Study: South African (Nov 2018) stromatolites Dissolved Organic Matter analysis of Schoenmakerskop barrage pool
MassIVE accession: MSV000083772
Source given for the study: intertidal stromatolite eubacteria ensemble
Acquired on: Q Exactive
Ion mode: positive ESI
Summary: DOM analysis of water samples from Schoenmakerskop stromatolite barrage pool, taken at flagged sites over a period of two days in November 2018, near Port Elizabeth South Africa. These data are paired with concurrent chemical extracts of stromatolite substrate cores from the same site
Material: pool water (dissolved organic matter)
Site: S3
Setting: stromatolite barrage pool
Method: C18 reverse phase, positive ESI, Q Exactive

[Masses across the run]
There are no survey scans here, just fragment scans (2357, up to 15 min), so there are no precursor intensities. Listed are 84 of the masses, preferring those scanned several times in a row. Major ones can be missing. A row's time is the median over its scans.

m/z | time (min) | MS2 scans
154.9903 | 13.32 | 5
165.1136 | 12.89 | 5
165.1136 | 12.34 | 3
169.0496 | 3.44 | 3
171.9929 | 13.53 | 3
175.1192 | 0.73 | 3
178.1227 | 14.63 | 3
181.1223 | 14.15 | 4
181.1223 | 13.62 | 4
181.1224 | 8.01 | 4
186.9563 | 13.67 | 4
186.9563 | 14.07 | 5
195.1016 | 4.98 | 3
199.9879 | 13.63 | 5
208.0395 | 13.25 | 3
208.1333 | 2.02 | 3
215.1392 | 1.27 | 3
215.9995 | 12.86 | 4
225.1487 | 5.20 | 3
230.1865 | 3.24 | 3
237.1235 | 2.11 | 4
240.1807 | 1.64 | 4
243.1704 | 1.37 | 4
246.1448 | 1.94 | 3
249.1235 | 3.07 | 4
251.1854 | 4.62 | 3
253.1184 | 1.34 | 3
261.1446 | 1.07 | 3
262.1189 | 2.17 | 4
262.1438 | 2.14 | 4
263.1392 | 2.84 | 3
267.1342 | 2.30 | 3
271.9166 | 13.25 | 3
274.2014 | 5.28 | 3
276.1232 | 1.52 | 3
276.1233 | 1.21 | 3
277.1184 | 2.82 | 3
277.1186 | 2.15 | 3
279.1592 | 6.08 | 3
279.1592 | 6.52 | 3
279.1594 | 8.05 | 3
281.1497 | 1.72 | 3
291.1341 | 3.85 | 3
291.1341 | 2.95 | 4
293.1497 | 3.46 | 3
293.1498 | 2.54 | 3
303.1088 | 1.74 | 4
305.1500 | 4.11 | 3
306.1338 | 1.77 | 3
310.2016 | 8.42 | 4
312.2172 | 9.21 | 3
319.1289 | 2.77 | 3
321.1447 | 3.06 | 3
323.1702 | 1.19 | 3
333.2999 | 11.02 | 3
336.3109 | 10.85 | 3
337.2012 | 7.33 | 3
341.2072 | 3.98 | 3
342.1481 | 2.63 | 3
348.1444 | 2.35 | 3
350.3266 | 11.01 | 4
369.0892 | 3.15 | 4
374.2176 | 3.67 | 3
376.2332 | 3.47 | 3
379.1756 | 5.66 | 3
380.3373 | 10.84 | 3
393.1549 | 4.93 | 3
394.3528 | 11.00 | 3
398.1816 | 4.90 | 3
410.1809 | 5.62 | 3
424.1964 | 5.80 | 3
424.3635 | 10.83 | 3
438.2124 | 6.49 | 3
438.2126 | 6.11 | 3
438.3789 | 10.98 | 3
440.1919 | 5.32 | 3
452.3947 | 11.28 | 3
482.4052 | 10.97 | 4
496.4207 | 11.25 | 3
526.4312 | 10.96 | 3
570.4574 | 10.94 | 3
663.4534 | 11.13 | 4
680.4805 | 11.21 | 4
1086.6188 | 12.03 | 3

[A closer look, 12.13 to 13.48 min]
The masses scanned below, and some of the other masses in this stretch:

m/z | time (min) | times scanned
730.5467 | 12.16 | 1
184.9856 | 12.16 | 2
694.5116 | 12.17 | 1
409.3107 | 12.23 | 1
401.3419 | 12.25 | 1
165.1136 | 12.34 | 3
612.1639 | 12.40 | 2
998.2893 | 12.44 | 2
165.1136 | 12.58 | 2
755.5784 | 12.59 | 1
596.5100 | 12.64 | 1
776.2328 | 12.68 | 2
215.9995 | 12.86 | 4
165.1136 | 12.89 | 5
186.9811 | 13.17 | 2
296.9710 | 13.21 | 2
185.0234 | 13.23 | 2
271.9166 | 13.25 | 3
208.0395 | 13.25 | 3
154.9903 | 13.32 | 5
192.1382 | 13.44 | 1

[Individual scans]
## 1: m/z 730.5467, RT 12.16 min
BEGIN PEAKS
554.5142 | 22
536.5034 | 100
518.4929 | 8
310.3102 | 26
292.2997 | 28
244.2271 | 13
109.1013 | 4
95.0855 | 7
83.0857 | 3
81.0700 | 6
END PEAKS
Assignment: Likely formula C40H75NO10 ([M+H]+, ion C40H76NO10+). Class: Sphingolipids.
Possible structures for C40H75NO10 [M+H]+ (probability):
  CCCCCCC=CCCCCCCCCCC(O)C(COC1OC(C(=O)O)C(O)C(O)C1O)NC(=O)C(O)CCCCCCCCCCCC 0.45
  none of these 0.55
Peak formulas, by exact mass:
  554.5142 = C34H68NO4+ (loss of C6H8O6)
  536.5034 = C34H66NO3+ (loss of C6H10O7)
  518.4929 = C34H64NO2+
  310.3102 = C20H40NO+
  292.2997 = C20H38N+
  244.2271 = C14H30NO2+
  95.0855 = C7H11+
  81.0700 = C6H9+

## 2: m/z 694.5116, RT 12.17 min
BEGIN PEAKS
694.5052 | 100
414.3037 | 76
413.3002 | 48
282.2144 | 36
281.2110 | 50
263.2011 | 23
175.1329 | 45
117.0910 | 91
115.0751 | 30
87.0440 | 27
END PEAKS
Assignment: Fragments with one fitting formula: 117.0910 C6H13O2+, 115.0751 C6H11O2+, 87.0440 C4H7O2+.

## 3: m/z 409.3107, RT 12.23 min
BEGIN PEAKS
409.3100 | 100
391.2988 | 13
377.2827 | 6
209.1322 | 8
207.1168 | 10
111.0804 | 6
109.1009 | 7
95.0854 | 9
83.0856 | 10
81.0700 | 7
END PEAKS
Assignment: Ion formula C28H41O2+; adduct and structure open. Class: Steroids and steroid derivatives.
Peak formulas, by exact mass:
  409.3100 = precursor
  391.2988 = C28H39O+ (loss of H2O)
  377.2827 = C27H37O+ (loss of CH4O)
  209.1322 = C16H17+
  207.1168 = C16H15+
  111.0804 = C7H11O+
  109.1009 = C8H13+
  95.0854 = C7H11+
  83.0856 = C6H11+
  81.0700 = C6H9+

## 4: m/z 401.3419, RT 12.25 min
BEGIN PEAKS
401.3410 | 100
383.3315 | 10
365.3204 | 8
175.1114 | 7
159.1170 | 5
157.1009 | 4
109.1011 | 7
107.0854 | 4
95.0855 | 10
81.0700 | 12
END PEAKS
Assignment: Level 2: 7-Oxocholesterol | C27H44O2 | [M+H]+ | CC(C)CCCC(C)C1CCC2C3C(=O)C=C4CC(O)CCC4(C)C3CCC12C The isomer Calcidiol (C=C1CCC(O)CC1=CC=C1CCCC2(C)C1CCC2C(C)CCCC(C)(C)O) fits about as well. Compound class: Lipids and lipid-like molecules / Steroids and steroid derivatives.
Peak formulas, by exact mass:
  401.3410 = precursor
  383.3315 = C27H43O+ (loss of H2O)
  365.3204 = C27H41+ (loss of 2 H2O)
  175.1114 = C12H15O+
  159.1170 = C12H15+
  157.1009 = C12H13+
  109.1011 = C8H13+
  107.0854 = C8H11+
  95.0855 = C7H11+
  81.0700 = C6H9+

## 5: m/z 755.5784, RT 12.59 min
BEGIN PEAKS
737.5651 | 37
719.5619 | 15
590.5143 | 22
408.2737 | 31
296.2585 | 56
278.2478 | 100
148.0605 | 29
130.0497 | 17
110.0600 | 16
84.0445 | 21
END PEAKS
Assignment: Ion C42H79N2O9+; neutral C42H78N2O9, RDBE 5; structure open.
Peak formulas, by exact mass:
  737.5651 = C42H77N2O8+ (loss of H2O)
  590.5143 = C37H68NO4+ (loss of C5H11NO5)
  408.2737 = C23H38NO5+
  296.2585 = C18H34NO2+
  278.2478 = C18H32NO+
  148.0605 = C5H10NO4+
  130.0497 = C5H8NO3+
  110.0600 = C6H8NO+
  84.0445 = C4H6NO+

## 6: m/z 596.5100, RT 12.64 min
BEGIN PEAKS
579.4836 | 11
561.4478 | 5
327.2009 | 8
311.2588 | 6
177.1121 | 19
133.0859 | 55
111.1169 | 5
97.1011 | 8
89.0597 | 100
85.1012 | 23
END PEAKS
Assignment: Likely formula C32H66O8 ([M+NH4]+, ion C32H70NO8+). Class: Organooxygen compounds.
Possible structures for C32H66O8 [M+NH4]+ (probability):
  CCCCCCCCCCCCCCCCCCOCCOCCOCCOCCOCCOCCOCCO 0.51
  none of these 0.49
Peak formulas, by exact mass:
  579.4836 = C32H67O8+ (loss of NH3)
  327.2009 = C14H31O8+
  311.2588 = C19H35O3+
  111.1169 = C8H15+
  97.1011 = C7H13+
  85.1012 = C6H13+

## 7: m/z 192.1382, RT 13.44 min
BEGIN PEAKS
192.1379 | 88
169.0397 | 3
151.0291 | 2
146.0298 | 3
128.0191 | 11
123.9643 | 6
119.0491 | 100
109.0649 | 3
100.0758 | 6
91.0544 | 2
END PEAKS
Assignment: Ion formula C12H18NO+; adduct and structure open. Class: Benzene and substituted derivatives. A better scan would help confirm this.
Peak formulas, by exact mass:
  192.1379 = precursor
  119.0491 = C8H7O+ (loss of C4H11N)
  100.0758 = C5H10NO+ (loss of C7H8)

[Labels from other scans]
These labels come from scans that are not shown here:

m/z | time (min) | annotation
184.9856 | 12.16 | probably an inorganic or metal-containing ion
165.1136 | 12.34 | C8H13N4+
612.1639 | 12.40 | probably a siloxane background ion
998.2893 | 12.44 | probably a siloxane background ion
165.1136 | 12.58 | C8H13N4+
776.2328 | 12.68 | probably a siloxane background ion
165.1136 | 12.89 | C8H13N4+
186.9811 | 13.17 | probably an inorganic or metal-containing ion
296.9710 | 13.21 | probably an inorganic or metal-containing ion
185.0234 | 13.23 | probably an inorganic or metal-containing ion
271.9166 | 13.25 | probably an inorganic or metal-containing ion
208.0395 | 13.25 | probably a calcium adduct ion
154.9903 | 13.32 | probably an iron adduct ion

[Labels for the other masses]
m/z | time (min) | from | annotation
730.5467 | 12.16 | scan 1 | probably C40H75NO10 [M+H]+
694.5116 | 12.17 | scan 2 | not assigned
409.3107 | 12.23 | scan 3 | C28H41O2+
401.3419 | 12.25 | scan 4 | putatively 7-Oxocholesterol or an isomer, C27H44O2 [M+H]+
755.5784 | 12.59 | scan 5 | C42H79N2O9+
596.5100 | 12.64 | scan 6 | probably C32H66O8 [M+NH4]+, in a PEG-type series, so probably a contaminant
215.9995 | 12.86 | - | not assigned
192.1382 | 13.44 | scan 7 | probably C12H18NO+